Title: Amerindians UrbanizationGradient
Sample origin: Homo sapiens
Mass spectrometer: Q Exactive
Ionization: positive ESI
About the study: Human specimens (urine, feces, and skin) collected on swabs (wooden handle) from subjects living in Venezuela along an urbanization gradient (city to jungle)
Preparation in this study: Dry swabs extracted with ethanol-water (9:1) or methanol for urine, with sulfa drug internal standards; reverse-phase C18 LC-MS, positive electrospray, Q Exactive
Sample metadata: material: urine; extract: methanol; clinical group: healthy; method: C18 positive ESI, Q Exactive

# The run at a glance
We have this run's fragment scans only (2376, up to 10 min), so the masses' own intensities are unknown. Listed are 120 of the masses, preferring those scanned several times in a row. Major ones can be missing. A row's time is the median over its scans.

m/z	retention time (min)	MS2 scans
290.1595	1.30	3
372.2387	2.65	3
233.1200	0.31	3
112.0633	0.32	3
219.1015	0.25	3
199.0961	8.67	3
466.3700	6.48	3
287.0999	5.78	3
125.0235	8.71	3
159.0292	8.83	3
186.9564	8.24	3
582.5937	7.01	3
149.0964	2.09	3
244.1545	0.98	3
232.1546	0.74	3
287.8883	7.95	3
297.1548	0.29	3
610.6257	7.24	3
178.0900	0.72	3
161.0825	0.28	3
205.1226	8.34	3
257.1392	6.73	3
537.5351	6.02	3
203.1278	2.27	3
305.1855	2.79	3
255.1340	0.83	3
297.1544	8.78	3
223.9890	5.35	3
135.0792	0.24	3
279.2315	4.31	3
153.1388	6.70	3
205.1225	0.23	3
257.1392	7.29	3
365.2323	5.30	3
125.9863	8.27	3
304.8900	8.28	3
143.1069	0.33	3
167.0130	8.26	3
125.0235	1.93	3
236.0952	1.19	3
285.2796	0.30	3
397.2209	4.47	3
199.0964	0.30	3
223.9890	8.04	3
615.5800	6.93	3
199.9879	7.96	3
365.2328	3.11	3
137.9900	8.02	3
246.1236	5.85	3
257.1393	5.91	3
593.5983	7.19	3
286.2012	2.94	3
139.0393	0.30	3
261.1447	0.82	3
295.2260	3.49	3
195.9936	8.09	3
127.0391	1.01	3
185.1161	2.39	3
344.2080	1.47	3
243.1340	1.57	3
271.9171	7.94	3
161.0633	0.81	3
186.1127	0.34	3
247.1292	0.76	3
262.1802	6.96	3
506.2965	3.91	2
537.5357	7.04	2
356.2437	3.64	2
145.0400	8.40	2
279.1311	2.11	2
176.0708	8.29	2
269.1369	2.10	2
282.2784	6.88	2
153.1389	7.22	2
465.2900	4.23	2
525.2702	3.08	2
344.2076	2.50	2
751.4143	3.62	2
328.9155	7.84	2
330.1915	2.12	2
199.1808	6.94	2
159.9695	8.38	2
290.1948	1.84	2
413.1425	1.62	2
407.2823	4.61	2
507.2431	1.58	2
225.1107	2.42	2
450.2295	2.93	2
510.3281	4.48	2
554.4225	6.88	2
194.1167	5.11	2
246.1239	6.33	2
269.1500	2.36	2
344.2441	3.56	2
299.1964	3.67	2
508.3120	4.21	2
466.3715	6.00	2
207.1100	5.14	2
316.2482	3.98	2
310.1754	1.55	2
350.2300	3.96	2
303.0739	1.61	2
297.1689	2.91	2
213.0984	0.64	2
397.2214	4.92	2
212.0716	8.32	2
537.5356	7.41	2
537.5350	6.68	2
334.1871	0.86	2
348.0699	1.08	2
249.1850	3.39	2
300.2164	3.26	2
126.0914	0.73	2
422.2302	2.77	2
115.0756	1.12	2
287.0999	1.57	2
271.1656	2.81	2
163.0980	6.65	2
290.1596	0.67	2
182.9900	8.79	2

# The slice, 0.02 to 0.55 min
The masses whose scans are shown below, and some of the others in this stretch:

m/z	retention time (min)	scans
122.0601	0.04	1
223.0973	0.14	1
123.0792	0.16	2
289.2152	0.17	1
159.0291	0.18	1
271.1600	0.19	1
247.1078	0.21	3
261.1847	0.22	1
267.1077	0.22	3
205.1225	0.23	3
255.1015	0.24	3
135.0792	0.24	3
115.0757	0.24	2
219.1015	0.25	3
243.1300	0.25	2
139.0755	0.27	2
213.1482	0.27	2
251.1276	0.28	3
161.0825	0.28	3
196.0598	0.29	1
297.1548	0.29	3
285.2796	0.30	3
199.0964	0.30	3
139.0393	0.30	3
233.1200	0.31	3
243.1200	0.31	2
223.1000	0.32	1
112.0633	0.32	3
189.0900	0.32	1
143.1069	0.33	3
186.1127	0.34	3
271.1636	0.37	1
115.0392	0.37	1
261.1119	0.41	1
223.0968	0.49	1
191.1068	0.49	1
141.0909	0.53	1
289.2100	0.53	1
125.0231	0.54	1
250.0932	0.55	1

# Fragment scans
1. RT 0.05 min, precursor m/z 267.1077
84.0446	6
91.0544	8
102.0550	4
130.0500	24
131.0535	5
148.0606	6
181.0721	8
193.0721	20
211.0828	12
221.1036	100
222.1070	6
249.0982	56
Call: Tentative: 1-(3-carboxypropyl)-3,7-dimethylxanthine (C11H14N4O4, [M+H]+), Cn1cnc2c1c(=O)n(CCCC(=O)O)c(=O)n2C, or a close isomer.
Fragment ions:
181.0721 C7H9N4O2+ (C4H6O2 lost)
193.0721 C8H9N4O2+ (C3H6O2 lost)
211.0828 C8H11N4O3+ (C3H4O lost)
221.1036 C10H13N4O2+ (CH2O2 lost)
249.0982 C11H13N4O3+ (H2O lost)

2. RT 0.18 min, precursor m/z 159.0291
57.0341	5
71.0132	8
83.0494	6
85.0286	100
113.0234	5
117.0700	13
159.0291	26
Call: The ion is C6H7O5+.
Fragment ions:
57.0341 C3H5O+
71.0132 C3H3O2+ (C3H4O3 lost)
85.0286 C4H5O2+ (C2H2O3 lost)
113.0234 C5H5O3+ (CH2O2 lost)
159.0291 C6H7O5+ (precursor)

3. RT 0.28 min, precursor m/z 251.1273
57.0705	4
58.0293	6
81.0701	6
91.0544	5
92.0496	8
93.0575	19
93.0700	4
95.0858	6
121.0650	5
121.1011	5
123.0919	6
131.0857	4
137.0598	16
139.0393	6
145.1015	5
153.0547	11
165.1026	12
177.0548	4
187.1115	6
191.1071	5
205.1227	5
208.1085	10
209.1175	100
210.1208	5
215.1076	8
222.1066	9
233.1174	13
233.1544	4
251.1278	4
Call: Probably not a sample metabolite as such: magnesium adduct ion, MgC14H17N3+.

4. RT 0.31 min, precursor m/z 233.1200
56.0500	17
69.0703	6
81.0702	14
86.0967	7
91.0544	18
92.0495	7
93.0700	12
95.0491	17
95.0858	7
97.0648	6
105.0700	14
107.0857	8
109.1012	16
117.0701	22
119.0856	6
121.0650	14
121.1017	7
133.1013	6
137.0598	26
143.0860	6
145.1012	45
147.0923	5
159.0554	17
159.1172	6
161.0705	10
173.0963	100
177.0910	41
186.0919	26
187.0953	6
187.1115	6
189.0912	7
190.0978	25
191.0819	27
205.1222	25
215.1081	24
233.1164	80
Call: The ion is C14H17O3+.
Fragment ions:
69.0703 C5H9+
81.0702 C6H9+
91.0544 C7H7+
93.0700 C7H9+
95.0491 C6H7O+
95.0858 C7H11+
97.0648 C6H9O+
105.0700 C8H9+
107.0857 C8H11+
109.1012 C8H13+
117.0701 C9H9+
119.0856 C9H11+
121.0650 C8H9O+
121.1017 C9H13+
133.1013 C10H13+
137.0598 C8H9O2+ (C6H8O lost)
143.0860 C11H11+ (C3H6O3 lost)
145.1012 C11H13+ (C3H4O3 lost)
159.1172 C12H15+ (C2H2O3 lost)
173.0963 C12H13O+ (C2H4O2 lost)
177.0910 C11H13O2+ (C3H4O lost)
187.1115 C13H15O+ (CH2O2 lost)
189.0912 C12H13O2+ (C2H4O lost)
205.1222 C13H17O2+ (CO lost)
215.1081 C14H15O2+ (H2O lost)
233.1164 C14H17O3+ (precursor)

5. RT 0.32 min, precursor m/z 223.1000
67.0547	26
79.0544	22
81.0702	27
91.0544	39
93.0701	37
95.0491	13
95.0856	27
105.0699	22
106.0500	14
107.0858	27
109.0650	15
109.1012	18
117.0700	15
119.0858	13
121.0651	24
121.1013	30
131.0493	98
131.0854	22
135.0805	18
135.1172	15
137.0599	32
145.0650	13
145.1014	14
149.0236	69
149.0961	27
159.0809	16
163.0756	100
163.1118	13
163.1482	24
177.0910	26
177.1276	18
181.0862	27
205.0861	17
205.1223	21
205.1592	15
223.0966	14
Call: Low-mass fragments fit 145.1014 C11H13+, 135.1172 C10H15+, 131.0854 C10H11+, 121.1013 C9H13+, 119.0858 C9H11+, 117.0700 C9H9+, 109.1012 C8H13+, 107.0858 C8H11+, 105.0699 C8H9+, 95.0856 C7H11+, 93.0701 C7H9+, 91.0544 C7H7+, 81.0702 C6H9+, 79.0544 C6H7+, 67.0547 C5H7+. Often a marker: 91.0544 (benzyl or tropylium); isomers are possible. No formula scored well. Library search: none.

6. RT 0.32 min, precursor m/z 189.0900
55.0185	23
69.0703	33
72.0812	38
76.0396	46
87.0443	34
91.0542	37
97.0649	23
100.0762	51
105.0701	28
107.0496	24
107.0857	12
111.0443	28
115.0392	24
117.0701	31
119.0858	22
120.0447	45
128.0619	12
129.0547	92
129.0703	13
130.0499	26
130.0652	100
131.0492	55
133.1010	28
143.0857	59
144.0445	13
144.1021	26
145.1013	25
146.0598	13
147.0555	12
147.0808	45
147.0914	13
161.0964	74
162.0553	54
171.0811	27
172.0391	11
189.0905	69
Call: Tentative composition C12H13O2+. May be an in-source fragment.
Fragment ions:
55.0185 C3H3O+
69.0703 C5H9+
87.0443 C4H7O2+
91.0542 C7H7+ (C5H6O2 lost)
97.0649 C6H9O+ (C6H4O lost)
105.0701 C8H9+ (C4H4O2 lost)
107.0496 C7H7O+ (C5H6O lost)
107.0857 C8H11+ (C4H2O2 lost)
111.0443 C6H7O2+ (C6H6 lost)
117.0701 C9H9+ (C3H4O2 lost)
119.0858 C9H11+ (C3H2O2 lost)
128.0619 C10H8+•
129.0703 C10H9+ (C2H4O2 lost)
131.0492 C9H7O+ (C3H6O lost)
133.1010 C10H13+ (C2O2 lost)
143.0857 C11H11+ (CH2O2 lost)
145.1013 C11H13+ (CO2 lost)
147.0808 C10H11O+ (C2H2O lost)
161.0964 C11H13O+ (CO lost)
171.0811 C12H11O+ (H2O lost)
189.0905 C12H13O2+ (precursor)

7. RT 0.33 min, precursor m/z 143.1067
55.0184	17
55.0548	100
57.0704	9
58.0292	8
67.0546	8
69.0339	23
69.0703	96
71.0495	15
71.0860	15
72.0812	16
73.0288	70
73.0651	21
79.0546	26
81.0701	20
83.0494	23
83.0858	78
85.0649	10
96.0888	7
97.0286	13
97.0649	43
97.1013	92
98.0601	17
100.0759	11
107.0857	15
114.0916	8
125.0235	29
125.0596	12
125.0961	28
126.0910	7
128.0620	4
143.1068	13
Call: Likely formula C8H14O2 ([M+H]+, ion C8H15O2+).
Fragment ions:
55.0184 C3H3O+ (C5H12O lost)
55.0548 C4H7+ (C4H8O2 lost)
57.0704 C4H9+ (C4H6O2 lost)
67.0546 C5H7+ (C3H8O2 lost)
69.0339 C4H5O+ (C4H10O lost)
69.0703 C5H9+ (C3H6O2 lost)
71.0495 C4H7O+ (C4H8O lost)
71.0860 C5H11+ (C3H4O2 lost)
73.0288 C3H5O2+ (C5H10 lost)
73.0651 C4H9O+ (C4H6O lost)
79.0546 C6H7+
81.0701 C6H9+ (C2H6O2 lost)
83.0494 C5H7O+ (C3H8O lost)
83.0858 C6H11+ (C2H4O2 lost)
85.0649 C5H9O+ (C3H6O lost)
97.0649 C6H9O+ (C2H6O lost)
97.1013 C7H13+ (CH2O2 lost)
107.0857 C8H11+ (2 H2O lost)
125.0961 C8H13O+ (H2O lost)
143.1068 C8H15O2+ (precursor)
Structure candidates for C8H14O2 [M+H]+, most likely first:
CCCC1CCCC(=O)O1: 0.10
none of these: 0.90

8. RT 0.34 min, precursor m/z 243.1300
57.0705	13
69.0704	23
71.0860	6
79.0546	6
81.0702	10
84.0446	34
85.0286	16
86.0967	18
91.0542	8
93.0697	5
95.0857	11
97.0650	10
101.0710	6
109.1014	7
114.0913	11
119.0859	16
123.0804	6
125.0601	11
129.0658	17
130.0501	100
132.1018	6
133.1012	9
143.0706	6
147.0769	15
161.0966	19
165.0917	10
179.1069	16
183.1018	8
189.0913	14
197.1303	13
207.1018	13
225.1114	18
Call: Low-mass fragments fit 147.0769 C5H11N2O3+, 101.0710 C4H9N2O+, 86.0967 C5H12N+, 71.0860 C5H11+, 69.0704 C5H9+. Often a marker: 86.0967 (leucine or isoleucine immonium); isomers are possible. No formula scored well. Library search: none.

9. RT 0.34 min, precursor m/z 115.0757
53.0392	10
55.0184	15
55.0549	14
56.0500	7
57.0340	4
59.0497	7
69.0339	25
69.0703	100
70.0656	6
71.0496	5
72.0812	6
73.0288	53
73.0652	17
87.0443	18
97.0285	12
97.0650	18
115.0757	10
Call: Likely formula C6H10O2 ([M+H]+, ion C6H11O2+).
Fragment ions:
53.0392 C4H5+ (C2H6O2 lost)
55.0184 C3H3O+ (C3H8O lost)
55.0549 C4H7+ (C2H4O2 lost)
57.0340 C3H5O+ (C3H6O lost)
59.0497 C3H7O+ (C3H4O lost)
69.0339 C4H5O+ (C2H6O lost)
69.0703 C5H9+ (CH2O2 lost)
71.0496 C4H7O+ (C2H4O lost)
73.0288 C3H5O2+ (C3H6 lost)
73.0652 C4H9O+ (C2H2O lost)
87.0443 C4H7O2+ (C2H4 lost)
97.0650 C6H9O+ (H2O lost)
115.0757 C6H11O2+ (precursor)
Structure candidates for C6H10O2 [M+H]+, most likely first:
4-Methyl-2-pentenoic acid, CC(C)C=CC(=O)O: 0.05
2-Hexenoic acid, CCCC=CC(=O)O: 0.04
5-Hexanolide, CC1CCCC(=O)O1: 0.04
none of these: 0.87

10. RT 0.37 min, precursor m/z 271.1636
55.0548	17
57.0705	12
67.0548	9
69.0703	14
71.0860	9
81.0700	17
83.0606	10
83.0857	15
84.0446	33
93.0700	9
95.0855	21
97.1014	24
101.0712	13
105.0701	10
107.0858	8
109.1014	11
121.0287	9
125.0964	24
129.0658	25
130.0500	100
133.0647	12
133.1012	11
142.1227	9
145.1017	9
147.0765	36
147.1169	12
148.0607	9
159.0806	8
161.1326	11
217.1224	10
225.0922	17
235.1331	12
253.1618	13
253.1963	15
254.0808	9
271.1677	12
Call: Low-mass fragments fit 147.0765 C5H11N2O3+, 133.1012 C10H13+, 130.0500 C5H8NO3+, 129.0658 C5H9N2O2+, 125.0964 C8H13O+, 109.1014 C8H13+, 107.0858 C8H11+, 105.0701 C8H9+, 101.0712 C4H9N2O+, 97.1014 C7H13+, 95.0855 C7H11+, 93.0700 C7H9+, 84.0446 C4H6NO+, 83.0857 C6H11+, 83.0606 C4H7N2+, 81.0700 C6H9+, 71.0860 C5H11+, 69.0703 C5H9+, 67.0548 C5H7+, 57.0705 C4H9+, 55.0548 C4H7+. Often a marker: 84.0446 (glutamate or glutamine fragment); isomers are possible. No formula scored well. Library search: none.

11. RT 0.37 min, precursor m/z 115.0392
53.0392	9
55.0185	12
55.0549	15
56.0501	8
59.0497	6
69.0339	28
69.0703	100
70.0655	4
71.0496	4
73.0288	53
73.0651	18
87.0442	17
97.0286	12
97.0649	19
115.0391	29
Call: Likely formula C5H6O3 ([M+H]+, ion C5H7O3+).
Fragment ions:
53.0392 C4H5+ (CH2O3 lost)
55.0185 C3H3O+ (C2H4O2 lost)
59.0497 C3H7O+ (C2O2 lost)
69.0339 C4H5O+ (CH2O2 lost)
71.0496 C4H7O+ (CO2 lost)
73.0288 C3H5O2+ (C2H2O lost)
87.0442 C4H7O2+ (CO lost)
97.0286 C5H5O2+ (H2O lost)
115.0391 C5H7O3+ (precursor)
Structure candidates for C5H6O3 [M+H]+, most likely first:
CC1=C(O)C(=O)CO1: 0.13
2,3,4-Pentanetrione, CC(=O)C(=O)C(C)=O: 0.04
none of these: 0.83

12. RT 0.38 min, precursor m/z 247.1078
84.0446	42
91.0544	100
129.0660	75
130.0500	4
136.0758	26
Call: Putatively Antineoplaston A10 (C13H14N2O3, [M+H]+): O=C1CCC(NC(=O)Cc2ccccc2)C(=O)N1.
Fragment ions:
84.0446 C4H6NO+
91.0544 C7H7+ benzyl/tropylium
129.0660 C5H9N2O2+ (piece *NC1CCC(=O)NC1=O)
136.0758 C8H10NO+ (piece *NC(=O)Cc1ccccc1)

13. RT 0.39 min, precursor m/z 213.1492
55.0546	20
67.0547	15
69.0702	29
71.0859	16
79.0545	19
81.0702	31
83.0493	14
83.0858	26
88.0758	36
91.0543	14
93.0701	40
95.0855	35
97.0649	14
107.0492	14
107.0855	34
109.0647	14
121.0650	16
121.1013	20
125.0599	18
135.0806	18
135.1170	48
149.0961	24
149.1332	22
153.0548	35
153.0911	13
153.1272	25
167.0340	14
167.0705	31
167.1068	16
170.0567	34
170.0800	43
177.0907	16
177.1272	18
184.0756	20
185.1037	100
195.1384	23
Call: Likely formula C12H20O3 ([M+H]+, ion C12H21O3+).
Fragment ions:
55.0546 C4H7+
67.0547 C5H7+
69.0702 C5H9+
71.0859 C5H11+
79.0545 C6H7+
81.0702 C6H9+
83.0493 C5H7O+
83.0858 C6H11+
91.0543 C7H7+
93.0701 C7H9+
95.0855 C7H11+
97.0649 C6H9O+
107.0492 C7H7O+
107.0855 C8H11+
109.0647 C7H9O+
121.1013 C9H13+ (C3H8O3 lost)
125.0599 C7H9O2+ (C5H12O lost)
135.0806 C9H11O+
135.1170 C10H15+ (C2H6O3 lost)
149.0961 C10H13O+
149.1332 C11H17+ (CH2O2 + H2O lost)
153.0911 C9H13O2+ (C3H8O lost)
153.1272 C10H17O+ (C2H4O2 lost)
167.1068 C10H15O2+ (C2H6O lost)
177.1272 C12H17O+ (2 H2O lost)
195.1384 C12H19O2+ (H2O lost)

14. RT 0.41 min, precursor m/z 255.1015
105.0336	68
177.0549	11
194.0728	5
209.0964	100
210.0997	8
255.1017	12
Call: Putatively Ketoprofen (C16H14O3, [M+H]+): CC(C(=O)O)c1cccc(C(=O)c2ccccc2)c1 Isomers are not excluded.
Fragment ions:
105.0336 C7H5O+ benzoyl
177.0549 C10H9O3+ (piece *C(=O)c1cccc(C(C)C(=O)O)c1)
209.0964 C15H13O+ (CH2O2 lost)
255.1017 C16H15O3+ (precursor)

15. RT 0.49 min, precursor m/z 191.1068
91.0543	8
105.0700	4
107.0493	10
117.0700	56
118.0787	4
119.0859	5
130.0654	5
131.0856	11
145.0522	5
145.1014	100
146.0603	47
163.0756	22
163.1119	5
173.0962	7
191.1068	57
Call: The ion is C12H15O2+.
Fragment ions:
91.0543 C7H7+
105.0700 C8H9+ (C4H6O2 lost)
107.0493 C7H7O+ (C5H8O lost)
117.0700 C9H9+ (C3H6O2 lost)
119.0859 C9H11+ (C3H4O2 lost)
131.0856 C10H11+ (C2H4O2 lost)
145.1014 C11H13+ (CH2O2 lost)
163.0756 C10H11O2+ (C2H4 lost)
163.1119 C11H15O+ (CO lost)
173.0962 C12H13O+ (H2O lost)
191.1068 C12H15O2+ (precursor)

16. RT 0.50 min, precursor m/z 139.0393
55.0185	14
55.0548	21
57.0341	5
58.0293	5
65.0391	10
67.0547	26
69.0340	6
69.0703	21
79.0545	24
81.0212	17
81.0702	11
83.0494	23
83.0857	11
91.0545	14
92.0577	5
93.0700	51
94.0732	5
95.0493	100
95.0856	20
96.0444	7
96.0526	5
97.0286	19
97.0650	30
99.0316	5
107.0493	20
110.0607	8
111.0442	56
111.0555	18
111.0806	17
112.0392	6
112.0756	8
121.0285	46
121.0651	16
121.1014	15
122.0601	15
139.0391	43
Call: The ion is C7H7O3+.
Fragment ions:
55.0185 C3H3O+ (C4H4O2 lost)
55.0548 C4H7+ (C3O3 lost)
57.0341 C3H5O+ (C4H2O2 lost)
65.0391 C5H5+ (C2H2O3 lost)
67.0547 C5H7+ (C2O3 lost)
69.0340 C4H5O+ (C3H2O2 lost)
83.0494 C5H7O+ (C2O2 lost)
95.0493 C6H7O+ (CO2 lost)
97.0286 C5H5O2+ (C2H2O lost)
111.0442 C6H7O2+ (CO lost)
121.0285 C7H5O2+ (H2O lost)
139.0391 C7H7O3+ (precursor)

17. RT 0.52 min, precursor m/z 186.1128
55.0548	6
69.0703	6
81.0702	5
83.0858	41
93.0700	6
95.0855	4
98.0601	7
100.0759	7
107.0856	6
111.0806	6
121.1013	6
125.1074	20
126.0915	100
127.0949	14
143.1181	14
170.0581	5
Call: The ion is C9H16NO3+.
Fragment ions:
55.0548 C4H7+
69.0703 C5H9+
81.0702 C6H9+
83.0858 C6H11+
93.0700 C7H9+ (C2H7NO3 lost)
95.0855 C7H11+ (C2H5NO3 lost)
98.0601 C5H8NO+ (C4H8O2 lost)
100.0759 C5H10NO+ (C4H6O2 lost)
107.0856 C8H11+ (CH5NO3 lost)
111.0806 C7H11O+ (C2H5NO2 lost)
126.0915 C7H12NO+ (C2H4O2 lost)

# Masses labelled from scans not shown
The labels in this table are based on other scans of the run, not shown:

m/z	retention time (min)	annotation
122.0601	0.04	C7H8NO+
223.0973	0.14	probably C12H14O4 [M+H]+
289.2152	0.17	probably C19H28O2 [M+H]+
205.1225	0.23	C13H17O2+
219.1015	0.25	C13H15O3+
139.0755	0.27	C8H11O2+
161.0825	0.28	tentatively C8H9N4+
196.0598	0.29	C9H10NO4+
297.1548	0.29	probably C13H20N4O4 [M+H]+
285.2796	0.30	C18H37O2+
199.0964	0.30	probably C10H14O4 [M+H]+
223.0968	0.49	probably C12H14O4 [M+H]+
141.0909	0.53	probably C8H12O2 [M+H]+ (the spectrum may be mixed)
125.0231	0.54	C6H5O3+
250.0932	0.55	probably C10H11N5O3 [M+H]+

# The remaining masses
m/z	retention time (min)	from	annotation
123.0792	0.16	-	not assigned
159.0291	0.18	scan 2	C6H7O5+
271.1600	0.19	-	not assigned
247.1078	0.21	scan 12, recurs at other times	putatively Antineoplaston A10, C13H14N2O3 [M+H]+ (perhaps background, or a peak's tail)
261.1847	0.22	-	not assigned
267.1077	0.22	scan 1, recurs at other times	tentatively 1-(3-carboxypropyl)-3,7-dimethylxanthine or an isomer, C11H14N4O4 [M+H]+ (perhaps background, or a peak's tail)
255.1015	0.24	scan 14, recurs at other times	putatively Ketoprofen, C16H14O3 [M+H]+ (perhaps background, or a peak's tail)
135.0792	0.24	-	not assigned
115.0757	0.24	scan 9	probably C6H10O2 [M+H]+
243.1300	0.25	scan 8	not assigned
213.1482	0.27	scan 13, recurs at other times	probably C12H20O3 [M+H]+ (perhaps background, or a peak's tail)
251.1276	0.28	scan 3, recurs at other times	probably a magnesium adduct ion (perhaps background, or a peak's tail)
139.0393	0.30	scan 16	C7H7O3+
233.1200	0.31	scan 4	C14H17O3+
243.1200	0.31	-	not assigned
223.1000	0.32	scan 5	not assigned
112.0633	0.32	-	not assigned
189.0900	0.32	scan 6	tentatively C12H13O2+
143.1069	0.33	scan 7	probably C8H14O2 [M+H]+
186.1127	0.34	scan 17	C9H16NO3+
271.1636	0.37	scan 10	not assigned
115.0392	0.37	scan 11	probably C5H6O3 [M+H]+
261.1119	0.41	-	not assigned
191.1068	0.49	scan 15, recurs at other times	C12H15O2+ (perhaps background, or a peak's tail)
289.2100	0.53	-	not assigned